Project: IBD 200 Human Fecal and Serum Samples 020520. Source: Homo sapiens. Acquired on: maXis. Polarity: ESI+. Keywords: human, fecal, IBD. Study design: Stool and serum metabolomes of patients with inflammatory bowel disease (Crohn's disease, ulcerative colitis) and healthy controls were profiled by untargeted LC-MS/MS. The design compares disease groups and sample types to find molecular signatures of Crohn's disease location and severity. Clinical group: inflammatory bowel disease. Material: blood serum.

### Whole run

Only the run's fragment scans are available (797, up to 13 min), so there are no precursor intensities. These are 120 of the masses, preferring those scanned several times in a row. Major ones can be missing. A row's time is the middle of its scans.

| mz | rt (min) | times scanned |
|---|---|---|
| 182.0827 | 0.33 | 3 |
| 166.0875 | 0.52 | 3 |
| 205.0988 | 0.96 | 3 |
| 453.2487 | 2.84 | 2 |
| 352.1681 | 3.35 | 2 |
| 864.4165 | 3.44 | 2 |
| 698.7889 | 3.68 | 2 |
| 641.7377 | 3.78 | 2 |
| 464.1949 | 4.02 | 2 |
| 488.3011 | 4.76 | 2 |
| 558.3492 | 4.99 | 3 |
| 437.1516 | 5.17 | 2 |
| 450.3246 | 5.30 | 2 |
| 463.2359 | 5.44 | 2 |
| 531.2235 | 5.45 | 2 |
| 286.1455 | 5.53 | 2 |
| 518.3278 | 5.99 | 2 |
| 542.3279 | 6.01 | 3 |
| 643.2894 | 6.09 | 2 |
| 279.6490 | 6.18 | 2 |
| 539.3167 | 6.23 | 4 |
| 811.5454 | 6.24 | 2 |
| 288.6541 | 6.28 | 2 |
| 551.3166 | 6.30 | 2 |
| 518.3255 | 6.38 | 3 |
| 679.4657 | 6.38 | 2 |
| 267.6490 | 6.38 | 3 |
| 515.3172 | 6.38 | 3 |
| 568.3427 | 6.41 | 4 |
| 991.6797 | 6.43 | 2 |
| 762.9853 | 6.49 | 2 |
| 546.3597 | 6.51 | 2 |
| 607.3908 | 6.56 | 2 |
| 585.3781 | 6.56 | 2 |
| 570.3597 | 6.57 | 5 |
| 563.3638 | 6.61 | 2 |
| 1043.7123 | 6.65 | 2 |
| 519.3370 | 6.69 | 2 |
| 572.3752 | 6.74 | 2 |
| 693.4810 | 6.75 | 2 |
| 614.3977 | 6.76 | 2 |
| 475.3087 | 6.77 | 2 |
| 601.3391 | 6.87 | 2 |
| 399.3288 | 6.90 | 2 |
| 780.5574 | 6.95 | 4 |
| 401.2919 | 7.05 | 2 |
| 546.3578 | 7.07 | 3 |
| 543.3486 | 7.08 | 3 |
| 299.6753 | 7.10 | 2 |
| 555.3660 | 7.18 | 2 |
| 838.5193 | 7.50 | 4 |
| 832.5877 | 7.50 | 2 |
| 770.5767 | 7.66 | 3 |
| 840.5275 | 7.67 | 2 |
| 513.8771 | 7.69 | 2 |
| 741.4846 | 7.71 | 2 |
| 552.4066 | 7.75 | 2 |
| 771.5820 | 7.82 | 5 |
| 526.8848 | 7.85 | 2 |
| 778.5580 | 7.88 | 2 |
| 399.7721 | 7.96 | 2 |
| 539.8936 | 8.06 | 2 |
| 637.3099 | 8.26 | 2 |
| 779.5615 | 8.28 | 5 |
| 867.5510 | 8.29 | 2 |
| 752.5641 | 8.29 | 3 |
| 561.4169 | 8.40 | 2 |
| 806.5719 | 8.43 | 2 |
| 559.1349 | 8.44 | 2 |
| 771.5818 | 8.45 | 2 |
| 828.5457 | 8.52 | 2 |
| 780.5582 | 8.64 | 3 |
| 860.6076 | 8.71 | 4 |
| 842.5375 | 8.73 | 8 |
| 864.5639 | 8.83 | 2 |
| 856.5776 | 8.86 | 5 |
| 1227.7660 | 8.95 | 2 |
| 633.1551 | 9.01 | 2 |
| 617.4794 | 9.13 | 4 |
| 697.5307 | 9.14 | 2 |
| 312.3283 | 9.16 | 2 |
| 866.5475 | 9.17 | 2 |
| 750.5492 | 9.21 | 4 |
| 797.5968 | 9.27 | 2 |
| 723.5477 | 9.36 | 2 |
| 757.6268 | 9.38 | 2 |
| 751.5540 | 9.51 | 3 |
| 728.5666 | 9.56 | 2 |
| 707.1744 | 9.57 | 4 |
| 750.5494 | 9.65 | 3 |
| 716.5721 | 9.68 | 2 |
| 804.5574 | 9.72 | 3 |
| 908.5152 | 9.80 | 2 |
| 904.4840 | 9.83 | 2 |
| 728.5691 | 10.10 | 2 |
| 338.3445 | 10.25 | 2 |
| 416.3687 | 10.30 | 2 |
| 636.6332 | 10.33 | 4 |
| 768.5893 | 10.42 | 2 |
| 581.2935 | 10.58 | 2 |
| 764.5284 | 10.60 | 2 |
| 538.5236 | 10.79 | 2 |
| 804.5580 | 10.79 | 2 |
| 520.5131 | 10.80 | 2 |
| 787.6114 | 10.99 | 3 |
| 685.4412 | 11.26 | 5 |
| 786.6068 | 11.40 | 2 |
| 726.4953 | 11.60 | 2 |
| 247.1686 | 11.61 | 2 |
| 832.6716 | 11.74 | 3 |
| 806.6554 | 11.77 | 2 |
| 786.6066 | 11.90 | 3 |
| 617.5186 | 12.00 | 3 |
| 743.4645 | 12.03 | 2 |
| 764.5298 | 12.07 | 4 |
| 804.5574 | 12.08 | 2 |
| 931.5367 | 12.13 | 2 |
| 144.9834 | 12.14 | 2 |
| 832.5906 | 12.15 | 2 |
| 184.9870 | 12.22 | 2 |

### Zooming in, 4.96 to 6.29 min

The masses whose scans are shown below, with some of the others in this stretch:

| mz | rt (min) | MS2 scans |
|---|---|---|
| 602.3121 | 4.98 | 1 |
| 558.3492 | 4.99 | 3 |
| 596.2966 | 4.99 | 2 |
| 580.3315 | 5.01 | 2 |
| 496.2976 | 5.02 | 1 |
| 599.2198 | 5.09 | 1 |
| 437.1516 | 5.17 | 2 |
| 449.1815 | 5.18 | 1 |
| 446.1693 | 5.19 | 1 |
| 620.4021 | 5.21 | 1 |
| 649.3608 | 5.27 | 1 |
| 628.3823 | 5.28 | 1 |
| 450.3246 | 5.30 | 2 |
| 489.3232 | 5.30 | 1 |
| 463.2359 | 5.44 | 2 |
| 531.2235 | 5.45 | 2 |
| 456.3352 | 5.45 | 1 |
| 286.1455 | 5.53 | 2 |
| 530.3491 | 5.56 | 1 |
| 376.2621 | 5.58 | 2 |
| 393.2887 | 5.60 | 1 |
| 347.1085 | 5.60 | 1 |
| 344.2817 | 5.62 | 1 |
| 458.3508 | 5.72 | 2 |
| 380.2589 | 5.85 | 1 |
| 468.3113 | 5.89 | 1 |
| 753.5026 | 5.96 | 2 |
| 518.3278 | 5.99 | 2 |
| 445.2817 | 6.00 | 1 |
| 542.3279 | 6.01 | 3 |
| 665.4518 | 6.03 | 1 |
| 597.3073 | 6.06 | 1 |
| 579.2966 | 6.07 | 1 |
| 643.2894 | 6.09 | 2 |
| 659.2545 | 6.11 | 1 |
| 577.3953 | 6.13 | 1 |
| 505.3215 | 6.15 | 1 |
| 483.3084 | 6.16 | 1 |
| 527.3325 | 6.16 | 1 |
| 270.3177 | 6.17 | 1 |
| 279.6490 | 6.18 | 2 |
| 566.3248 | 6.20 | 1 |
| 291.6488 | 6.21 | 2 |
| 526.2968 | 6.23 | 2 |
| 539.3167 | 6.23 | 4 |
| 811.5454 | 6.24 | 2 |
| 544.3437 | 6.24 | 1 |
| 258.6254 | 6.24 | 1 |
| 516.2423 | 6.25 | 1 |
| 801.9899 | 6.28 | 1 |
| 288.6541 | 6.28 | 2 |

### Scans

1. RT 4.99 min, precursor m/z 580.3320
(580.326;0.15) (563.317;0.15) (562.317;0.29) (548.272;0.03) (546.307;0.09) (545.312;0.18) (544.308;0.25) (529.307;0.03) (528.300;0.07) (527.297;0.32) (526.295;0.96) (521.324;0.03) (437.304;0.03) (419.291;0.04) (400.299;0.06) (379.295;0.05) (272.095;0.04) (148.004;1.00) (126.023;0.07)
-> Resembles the [M+Na]+ spectrum of (((3a,7a,14a)-3,7,14-trihydroxy-24-oxocholan-24-yl)amino)ethanesulfonic acid (CC(CCC(=O)NCCS(=O)(=O)O)C1CCC2(O)C3C(O)CC4CC(O)CCC4(C)C3CCC12C, m/z 538.2809); the precursor differs by +C3H6. 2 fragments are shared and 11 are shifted. Formula C29H51NO7S, [M+Na]+. The formula is firmer than the structure.
Fragment ions:
- m/z 562.317 C29H49NNaO6S+ loss of H2O
- m/z 580.326 precursor

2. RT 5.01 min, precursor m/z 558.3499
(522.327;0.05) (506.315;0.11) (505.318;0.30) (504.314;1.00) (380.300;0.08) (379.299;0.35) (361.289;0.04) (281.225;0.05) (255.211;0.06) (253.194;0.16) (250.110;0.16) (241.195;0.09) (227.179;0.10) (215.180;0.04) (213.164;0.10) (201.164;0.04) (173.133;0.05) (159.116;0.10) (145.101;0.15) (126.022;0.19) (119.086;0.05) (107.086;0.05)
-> Comes out with scan 1, and the two masses fit one molecule, C29H51NO7S, as [M+Na]+ there and [M+H]+ here. The ion is then C29H52NO7S+.
Fragment ions:
- m/z 126.022 C2H8NO3S+
- m/z 145.101 C11H13+
- m/z 173.133 C13H17+
- m/z 201.164 C15H21+
- m/z 213.164 C16H21+
- m/z 215.180 C16H23+
- m/z 241.195 C18H25+
- m/z 250.110 C10H20NO4S+
- m/z 255.211 C19H27+
- m/z 361.289 C27H37+
- m/z 379.299 C27H39O+
- m/z 504.314 C29H46NO4S+ loss of 3 H2O

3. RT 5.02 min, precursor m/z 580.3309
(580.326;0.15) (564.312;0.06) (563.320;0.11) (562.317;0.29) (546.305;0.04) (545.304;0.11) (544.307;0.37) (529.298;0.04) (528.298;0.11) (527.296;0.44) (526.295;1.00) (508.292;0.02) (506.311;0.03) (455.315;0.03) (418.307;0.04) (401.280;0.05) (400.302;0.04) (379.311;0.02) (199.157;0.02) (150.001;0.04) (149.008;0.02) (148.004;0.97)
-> Ion C29H51NNaO7S+, likely [M+Na]+ of C29H51NO7S; structure open. Likely class: Steroids and steroid derivatives.
Fragment ions:
- m/z 562.317 C29H49NNaO6S+ loss of H2O
- m/z 580.326 precursor

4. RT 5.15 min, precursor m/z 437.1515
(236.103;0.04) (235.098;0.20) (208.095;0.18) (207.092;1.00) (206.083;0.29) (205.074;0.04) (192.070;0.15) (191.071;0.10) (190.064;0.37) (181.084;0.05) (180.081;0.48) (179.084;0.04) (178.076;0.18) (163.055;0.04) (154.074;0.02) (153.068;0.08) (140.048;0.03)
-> [M+H]+ of Losartan carboxylic acid (C22H21ClN6O2); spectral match. O=C(O)c1c(Cl)nc(CCCC)n1Cc1ccc(-c2ccccc2-c2nn[nH]n2)cc1.
Fragment ions:
- m/z 140.048 C4H11ClNO2+
- m/z 153.068 C6H14ClO2+
- m/z 163.055 C13H7+
- m/z 180.081 C13H10N+
- m/z 190.064 C14H8N+
- m/z 192.070 C12H13Cl+•
- m/z 205.074 C8H14ClN2O2+
- m/z 207.092 C14H11N2+
- m/z 235.098 C14H11N4+

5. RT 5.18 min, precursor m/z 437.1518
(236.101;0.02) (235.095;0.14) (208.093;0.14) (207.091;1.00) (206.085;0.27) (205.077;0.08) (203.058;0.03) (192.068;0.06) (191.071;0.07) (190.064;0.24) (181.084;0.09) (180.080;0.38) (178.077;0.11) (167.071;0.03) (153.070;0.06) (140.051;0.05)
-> C22H21ClN6O2, seen as [M+H]+; assigned to Losartan carboxylic acid, CCCCc1nc(Cl)c(C(=O)O)n1Cc1ccc(-c2ccccc2-c2nn[nH]n2)cc1. Likely class: Benzene and substituted derivatives.
Fragment ions:
- m/z 153.070 C12H9+
- m/z 178.077 C14H10+•
- m/z 180.080 C13H10N+
- m/z 206.085 C14H10N2+•
- m/z 207.091 C14H11N2+
- m/z 235.095 C9H11N6O2+
Chance of each structure for C22H21ClN6O2 [M+H]+:
- 0.98 Losartan carboxylic acid, CCCCc1nc(Cl)c(C(=O)O)n1Cc1ccc(-c2ccccc2-c2nn[nH]n2)cc1
- 0.02 not listed

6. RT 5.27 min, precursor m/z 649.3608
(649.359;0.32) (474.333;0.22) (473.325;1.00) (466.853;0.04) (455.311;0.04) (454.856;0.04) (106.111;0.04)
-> Best ion formula, uncertain: C33H54NaO11+.
Fragment ions:
- m/z 473.325 C27H46NaO5+
- m/z 474.333 C27H47NaO5+•
- m/z 649.359 precursor

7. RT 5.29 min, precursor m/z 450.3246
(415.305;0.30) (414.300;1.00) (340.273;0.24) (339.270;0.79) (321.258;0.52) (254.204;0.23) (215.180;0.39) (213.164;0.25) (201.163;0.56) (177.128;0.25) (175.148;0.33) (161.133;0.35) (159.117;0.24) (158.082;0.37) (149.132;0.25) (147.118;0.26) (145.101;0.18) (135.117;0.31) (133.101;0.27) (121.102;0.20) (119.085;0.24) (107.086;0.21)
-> Neutral formula C26H43NO5 ([M+H]+); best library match Glycoursodeoxycholic acid, SMILES CC(CCC(O)=NCC(=O)O)C1CCC2C3C(O)CC4CC(O)CCC4(C)C3CCC12C. Alternative with the same formula: glycodeoxycholic acid (CC(CCC(=O)NCC(=O)O)C1CCC2C3CCC4CC(O)CCC4(C)C3CC(O)C12C).
Fragment ions:
- m/z 107.086 C8H11+
- m/z 119.085 C9H11+
- m/z 133.101 C10H13+
- m/z 135.117 C10H15+
- m/z 145.101 C11H13+
- m/z 149.132 C11H17+
- m/z 158.082 C7H12NO3+
- m/z 159.117 C12H15+
- m/z 161.133 C12H17+
- m/z 175.148 C13H19+
- m/z 177.128 C12H17O+
- m/z 201.163 C15H21+
- m/z 213.164 C16H21+
- m/z 215.180 C16H23+
- m/z 321.258 C24H33+
- m/z 339.270 C24H35O+
- m/z 414.300 C26H40NO3+ loss of 2 H2O

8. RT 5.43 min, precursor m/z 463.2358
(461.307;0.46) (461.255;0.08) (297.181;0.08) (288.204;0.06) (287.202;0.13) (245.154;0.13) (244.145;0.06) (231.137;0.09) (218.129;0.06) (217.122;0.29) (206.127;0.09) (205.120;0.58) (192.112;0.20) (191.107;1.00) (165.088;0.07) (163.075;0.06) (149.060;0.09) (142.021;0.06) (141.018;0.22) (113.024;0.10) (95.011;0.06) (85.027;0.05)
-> Losses from the precursor: C6H8O6 to 287.202. Small ions: 141.018 C6H5O4+, 113.024 C5H5O3+. Formula: undetermined. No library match.

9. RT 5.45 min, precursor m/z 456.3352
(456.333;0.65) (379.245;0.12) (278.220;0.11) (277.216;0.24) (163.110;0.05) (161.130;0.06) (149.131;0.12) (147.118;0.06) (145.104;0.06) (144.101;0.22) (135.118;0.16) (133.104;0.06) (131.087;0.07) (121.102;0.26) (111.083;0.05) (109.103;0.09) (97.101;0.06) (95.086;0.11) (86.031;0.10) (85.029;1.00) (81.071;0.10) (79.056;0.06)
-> [M+H]+ of CAR 18:2;O2, C25H45NO6 (rule-based lipid annotation).
Fragment ions:
- m/z 81.071 C6H9+
- m/z 85.029 C4H5O2+
- m/z 95.086 C7H11+
- m/z 97.101 C7H13+
- m/z 121.102 C9H13+
- m/z 135.118 C10H15+
- m/z 277.216 C18H29O2+
- m/z 456.333 precursor

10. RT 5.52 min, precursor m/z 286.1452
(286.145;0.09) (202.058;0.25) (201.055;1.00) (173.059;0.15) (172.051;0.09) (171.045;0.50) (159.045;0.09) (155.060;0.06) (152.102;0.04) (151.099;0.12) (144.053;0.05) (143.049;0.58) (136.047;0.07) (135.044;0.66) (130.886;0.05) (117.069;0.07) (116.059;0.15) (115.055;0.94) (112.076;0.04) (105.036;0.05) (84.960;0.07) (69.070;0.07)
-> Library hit: Piperine; C17H19NO3; [M+H]+; O=C(C=CC=Cc1ccc2c(c1)OCO2)N1CCCCC1. Isomers are not excluded.
Fragment ions:
- m/z 69.070 C5H9+
- m/z 112.076 C6H10NO+
- m/z 115.055 C9H7+
- m/z 135.044 C8H7O2+
- m/z 143.049 C10H7O+
- m/z 151.099 C9H13NO+•
- m/z 159.045 C10H7O2+
- m/z 171.045 C11H7O2+
- m/z 173.059 C11H9O2+
- m/z 201.055 C12H9O3+ loss of C5H11N
- m/z 286.145 precursor

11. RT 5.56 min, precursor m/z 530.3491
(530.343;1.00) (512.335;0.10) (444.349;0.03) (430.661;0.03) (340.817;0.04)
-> Best ion formula, uncertain: C29H49NNaO6+.
Fragment ions:
- m/z 444.349 C28H46NO3+ loss of CH3NaO3
- m/z 512.335 C29H47NNaO5+ loss of H2O
- m/z 530.343 precursor
Chance of each structure for C29H49NO6 [M+Na]+:
- 0.11 Val-CA, CC(C)C(NC(=O)CCC(C)C1CCC2C3C(O)CC4CC(O)CCC4(C)C3CC(O)C12C)C(=O)O
- 0.89 not listed

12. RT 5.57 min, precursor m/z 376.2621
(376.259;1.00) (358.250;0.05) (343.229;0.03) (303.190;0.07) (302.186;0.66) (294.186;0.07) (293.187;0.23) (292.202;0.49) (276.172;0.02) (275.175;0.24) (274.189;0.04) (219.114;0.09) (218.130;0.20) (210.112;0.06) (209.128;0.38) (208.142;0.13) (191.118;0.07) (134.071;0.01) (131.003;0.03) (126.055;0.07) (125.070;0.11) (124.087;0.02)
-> Composition C21H34N3O3+; not identified further. Likely class: Benzene and substituted derivatives.
Fragment ions:
- m/z 125.070 C6H9N2O+
- m/z 126.055 C6H8NO2+
- m/z 191.118 C11H15N2O+
- m/z 209.128 C11H17N2O2+
- m/z 210.112 C11H16NO3+
- m/z 218.130 C12H16N3O+
- m/z 219.114 C12H15N2O2+
- m/z 275.175 C16H23N2O2+
- m/z 292.202 C16H26N3O2+ loss of C5H8O
- m/z 293.187 C16H25N2O3+ loss of C5H9N
- m/z 294.186 C20H24NO+
- m/z 302.186 C17H24N3O2+ loss of C4H10O
- m/z 358.250 C21H32N3O2+ loss of H2O
- m/z 376.259 precursor

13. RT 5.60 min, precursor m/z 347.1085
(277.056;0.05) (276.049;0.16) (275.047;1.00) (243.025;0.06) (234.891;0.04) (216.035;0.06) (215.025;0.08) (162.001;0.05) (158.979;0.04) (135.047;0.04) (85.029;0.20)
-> Ion C17H19N2O4S+, likely [M+H]+ of C17H18N2O4S; structure open.

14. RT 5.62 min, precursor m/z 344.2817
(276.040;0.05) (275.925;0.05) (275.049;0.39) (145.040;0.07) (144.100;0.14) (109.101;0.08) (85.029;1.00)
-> Composition C19H38NO4+; not identified further.
Fragment ions:
- m/z 85.029 C4H5O2+
- m/z 109.101 C8H13+

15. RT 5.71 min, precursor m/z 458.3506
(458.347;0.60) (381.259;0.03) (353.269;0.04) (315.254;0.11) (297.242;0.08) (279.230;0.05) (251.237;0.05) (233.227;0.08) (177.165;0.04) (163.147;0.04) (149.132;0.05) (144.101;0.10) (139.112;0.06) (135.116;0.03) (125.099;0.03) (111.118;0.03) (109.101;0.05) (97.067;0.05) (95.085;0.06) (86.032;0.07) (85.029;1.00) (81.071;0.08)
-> CAR 18:1;O2, C25H47NO6, [M+H]+; acylcarnitine by its class-specific fragments. Only the carbons, unsaturation and extra oxygens of the chain are known.
Fragment ions:
- m/z 85.029 C4H5O2+
- m/z 95.085 C7H11+
- m/z 109.101 C8H13+
- m/z 139.112 C9H15O+
- m/z 144.101 C7H14NO2+
- m/z 149.132 C11H17+
- m/z 233.227 C17H29+
- m/z 251.237 C17H31O+
- m/z 297.242 C18H33O3+
- m/z 315.254 C18H35O4+
- m/z 353.269 C21H37O4+
- m/z 458.347 precursor

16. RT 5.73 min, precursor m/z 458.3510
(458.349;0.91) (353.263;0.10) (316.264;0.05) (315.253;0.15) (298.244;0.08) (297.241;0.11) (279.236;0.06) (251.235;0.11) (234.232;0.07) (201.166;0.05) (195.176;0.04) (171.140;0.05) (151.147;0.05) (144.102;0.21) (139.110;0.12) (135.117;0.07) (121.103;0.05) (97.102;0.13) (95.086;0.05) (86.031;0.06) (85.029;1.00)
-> CAR 18:1;O2, C25H47NO6, [M+H]+; acylcarnitine by its class-specific fragments. Only the carbons, unsaturation and extra oxygens of the chain are known.
Fragment ions:
- m/z 85.029 C4H5O2+
- m/z 95.086 C7H11+
- m/z 97.102 C7H13+
- m/z 135.117 C10H15+
- m/z 144.102 C7H14NO2+
- m/z 195.176 C13H23O+
- m/z 315.253 C18H35O4+
- m/z 458.349 precursor

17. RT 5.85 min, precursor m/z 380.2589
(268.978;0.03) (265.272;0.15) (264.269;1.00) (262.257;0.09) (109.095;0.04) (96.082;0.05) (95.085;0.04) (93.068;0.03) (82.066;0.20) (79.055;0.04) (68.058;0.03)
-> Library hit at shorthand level: SPBP 18:1;O2 | C18H38NO5P | [M+H]+. Class: sphingoid base phosphate.
Fragment ions:
- m/z 79.055 C6H7+
- m/z 82.066 C5H8N+

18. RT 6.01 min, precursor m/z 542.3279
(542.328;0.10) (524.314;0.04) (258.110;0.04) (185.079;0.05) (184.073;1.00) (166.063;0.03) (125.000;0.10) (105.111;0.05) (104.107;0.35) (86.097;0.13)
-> LPC 20:5, C28H48NO7P, [M+H]+; lysophosphatidylcholine by its class-specific fragments. Double-bond position and branching are not determined.
Fragment ions:
- m/z 86.097 C5H12N+
- m/z 104.107 C5H14NO+
- m/z 125.000 C2H6O4P+
- m/z 542.328 precursor

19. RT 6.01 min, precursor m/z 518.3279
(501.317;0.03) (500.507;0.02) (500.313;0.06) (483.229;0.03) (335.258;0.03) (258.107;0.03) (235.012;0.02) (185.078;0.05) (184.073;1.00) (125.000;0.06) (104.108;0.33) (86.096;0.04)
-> LPC 18:3, C26H48NO7P, [M+H]+; lysophosphatidylcholine by its class-specific fragments.
Fragment ions:
- m/z 104.108 C5H14NO+
- m/z 125.000 C2H6O4P+
- m/z 500.313 C26H47NO6P+ loss of H2O

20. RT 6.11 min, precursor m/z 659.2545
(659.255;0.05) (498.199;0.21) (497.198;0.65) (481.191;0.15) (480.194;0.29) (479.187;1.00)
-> Losses from the precursor: C6H10O5 to 497.198, C6H12O6 to 479.187. Formula: undetermined. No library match.

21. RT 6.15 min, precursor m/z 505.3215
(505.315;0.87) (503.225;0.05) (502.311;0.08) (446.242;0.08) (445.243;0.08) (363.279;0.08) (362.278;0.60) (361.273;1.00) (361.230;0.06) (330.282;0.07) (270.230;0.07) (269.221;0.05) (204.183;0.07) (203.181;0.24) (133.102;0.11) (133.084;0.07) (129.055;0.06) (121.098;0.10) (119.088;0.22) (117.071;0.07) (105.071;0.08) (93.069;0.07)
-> Small ions: 133.102 C10H13+, 129.055 C6H9O3+. Formula: undetermined. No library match.

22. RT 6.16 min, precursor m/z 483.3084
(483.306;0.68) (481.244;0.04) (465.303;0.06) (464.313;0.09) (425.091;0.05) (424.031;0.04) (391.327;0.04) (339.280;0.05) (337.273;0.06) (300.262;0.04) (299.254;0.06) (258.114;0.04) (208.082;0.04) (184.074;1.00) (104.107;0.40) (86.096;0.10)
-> Small ions: 104.107 C5H14NO+, 86.096 C5H12N+. Formula: undetermined. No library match.

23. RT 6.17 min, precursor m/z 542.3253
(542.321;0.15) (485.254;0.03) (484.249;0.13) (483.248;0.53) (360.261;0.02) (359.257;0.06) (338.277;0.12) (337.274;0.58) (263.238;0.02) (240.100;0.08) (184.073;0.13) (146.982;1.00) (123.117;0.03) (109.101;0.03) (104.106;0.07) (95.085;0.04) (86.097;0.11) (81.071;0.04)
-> Ion C26H50NNaO7P+, likely [M+Na]+ of C26H50NO7P; structure open. Likely class: Glycerophospholipids.
Fragment ions:
- m/z 86.097 C5H12N+
- m/z 104.106 C5H14NO+
- m/z 146.982 C2H5NaO4P+
- m/z 337.274 C21H37O3+
- m/z 483.248 C23H41NaO7P+ loss of C3H9N
- m/z 542.321 precursor

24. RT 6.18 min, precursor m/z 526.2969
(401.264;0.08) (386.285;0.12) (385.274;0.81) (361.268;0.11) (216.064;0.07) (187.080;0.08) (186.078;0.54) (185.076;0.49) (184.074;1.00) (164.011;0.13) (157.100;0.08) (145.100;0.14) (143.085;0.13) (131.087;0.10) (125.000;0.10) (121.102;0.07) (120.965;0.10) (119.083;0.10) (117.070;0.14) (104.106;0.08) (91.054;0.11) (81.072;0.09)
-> Composition C27H45NO7P+; not identified further. Likely class: Glycerophospholipids.
Fragment ions:
- m/z 91.054 C7H7+
- m/z 117.070 C9H9+
- m/z 121.102 C9H13+
- m/z 125.000 C2H6O4P+
- m/z 131.087 C10H11+
- m/z 143.085 C11H11+
- m/z 164.011 C4H7NO4P+
- m/z 216.064 C5H15NO6P+
- m/z 385.274 C25H37O3+

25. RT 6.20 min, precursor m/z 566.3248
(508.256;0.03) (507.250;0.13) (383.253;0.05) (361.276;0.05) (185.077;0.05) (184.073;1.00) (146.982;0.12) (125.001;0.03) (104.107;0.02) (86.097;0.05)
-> Composition C28H50NNaO7P+; not identified further. Likely class: Glycerophospholipids.
Fragment ions:
- m/z 86.097 C5H12N+
- m/z 146.982 C2H5NaO4P+
- m/z 361.276 C23H37O3+
- m/z 507.250 C25H41NaO7P+ loss of C3H9N

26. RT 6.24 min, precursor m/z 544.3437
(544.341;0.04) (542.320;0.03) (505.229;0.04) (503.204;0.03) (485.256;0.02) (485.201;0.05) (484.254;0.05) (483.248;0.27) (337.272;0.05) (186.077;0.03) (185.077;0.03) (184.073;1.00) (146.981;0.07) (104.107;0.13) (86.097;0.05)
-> Likely the lipid LPC 20:4 (C28H50NO7P, [M+H]+).
Fragment ions:
- m/z 86.097 C5H12N+
- m/z 104.107 C5H14NO+
- m/z 544.341 precursor

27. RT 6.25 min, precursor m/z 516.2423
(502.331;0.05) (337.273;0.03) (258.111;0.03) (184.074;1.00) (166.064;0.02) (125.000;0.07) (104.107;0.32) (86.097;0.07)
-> Small ions: 104.107 C5H14NO+, 86.097 C5H12N+. Formula: undetermined. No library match.

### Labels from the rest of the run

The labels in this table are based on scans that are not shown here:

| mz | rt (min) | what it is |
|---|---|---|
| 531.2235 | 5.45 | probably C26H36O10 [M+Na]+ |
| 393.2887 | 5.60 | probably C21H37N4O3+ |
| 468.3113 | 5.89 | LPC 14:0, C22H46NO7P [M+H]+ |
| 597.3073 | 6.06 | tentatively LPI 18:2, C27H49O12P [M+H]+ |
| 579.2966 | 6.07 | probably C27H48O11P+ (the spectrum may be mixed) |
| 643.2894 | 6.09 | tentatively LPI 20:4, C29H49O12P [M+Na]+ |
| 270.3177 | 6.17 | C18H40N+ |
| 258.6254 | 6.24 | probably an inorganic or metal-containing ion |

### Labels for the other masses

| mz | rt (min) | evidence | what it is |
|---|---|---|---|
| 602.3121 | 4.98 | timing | probably [M+2Na-H]+ of the molecule that gives 580.3315 (C29H51NO7S) |
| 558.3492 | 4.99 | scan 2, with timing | probably [M+H]+ of the molecule that gives 580.3315 (C29H51NO7S) |
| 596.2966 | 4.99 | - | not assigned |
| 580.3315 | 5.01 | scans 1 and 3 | probably C29H51NO7S [M+Na]+ |
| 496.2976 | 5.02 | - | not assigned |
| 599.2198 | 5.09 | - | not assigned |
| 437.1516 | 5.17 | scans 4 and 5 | putatively Losartan carboxylic acid, C22H21ClN6O2 [M+H]+ |
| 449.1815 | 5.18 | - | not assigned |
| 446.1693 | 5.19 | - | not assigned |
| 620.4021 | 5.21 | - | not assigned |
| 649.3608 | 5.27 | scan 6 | tentatively C33H54NaO11+ |
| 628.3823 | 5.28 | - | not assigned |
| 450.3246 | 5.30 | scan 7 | putatively Glycoursodeoxycholic acid or an isomer, C26H43NO5 [M+H]+ |
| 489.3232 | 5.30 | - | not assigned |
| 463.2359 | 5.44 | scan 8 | not assigned |
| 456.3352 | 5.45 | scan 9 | CAR 18:2;O2, C25H45NO6 [M+H]+ |
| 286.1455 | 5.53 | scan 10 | putatively Piperine, C17H19NO3 [M+H]+ |
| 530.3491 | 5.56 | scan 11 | tentatively C29H49NNaO6+ |
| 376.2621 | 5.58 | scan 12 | C21H34N3O3+ |
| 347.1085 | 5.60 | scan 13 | probably C17H18N2O4S [M+H]+ |
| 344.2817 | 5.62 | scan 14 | C19H38NO4+ |
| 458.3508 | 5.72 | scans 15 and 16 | CAR 18:1;O2, C25H47NO6 [M+H]+ |
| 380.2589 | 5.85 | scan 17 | putatively SPBP 18:1;O2, C18H38NO5P [M+H]+ |
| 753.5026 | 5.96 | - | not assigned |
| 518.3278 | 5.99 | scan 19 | LPC 18:3, C26H48NO7P [M+H]+ |
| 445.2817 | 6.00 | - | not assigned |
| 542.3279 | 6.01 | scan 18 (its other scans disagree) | LPC 20:5, C28H48NO7P [M+H]+ |
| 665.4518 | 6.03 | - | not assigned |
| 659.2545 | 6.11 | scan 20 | not assigned |
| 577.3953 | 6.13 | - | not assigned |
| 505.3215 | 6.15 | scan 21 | not assigned |
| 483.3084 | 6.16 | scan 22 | not assigned |
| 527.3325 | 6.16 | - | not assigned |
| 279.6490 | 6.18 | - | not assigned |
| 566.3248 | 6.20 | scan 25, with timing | probably [M+Na]+ of the molecule that gives 544.3437 (likely LPC 20:4) |
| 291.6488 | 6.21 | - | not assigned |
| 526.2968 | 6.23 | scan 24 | C27H45NO7P+ |
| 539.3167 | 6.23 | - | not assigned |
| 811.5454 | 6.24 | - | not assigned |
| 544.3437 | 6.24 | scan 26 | likely LPC 20:4, C28H50NO7P [M+H]+ |
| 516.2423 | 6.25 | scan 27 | not assigned |
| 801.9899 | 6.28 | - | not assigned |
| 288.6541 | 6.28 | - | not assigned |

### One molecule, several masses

- At 5.01 min, 3 masses probably come from one molecule, C29H51NO7S: 580.3315 [M+Na]+, 558.3492 [M+H]+ and 602.3121 [M+2Na-H]+.
- At 6.24 min, 2 masses probably come from one molecule, likely LPC 20:4 (C28H50NO7P): 544.3437 [M+H]+ and 566.3248 [M+Na]+.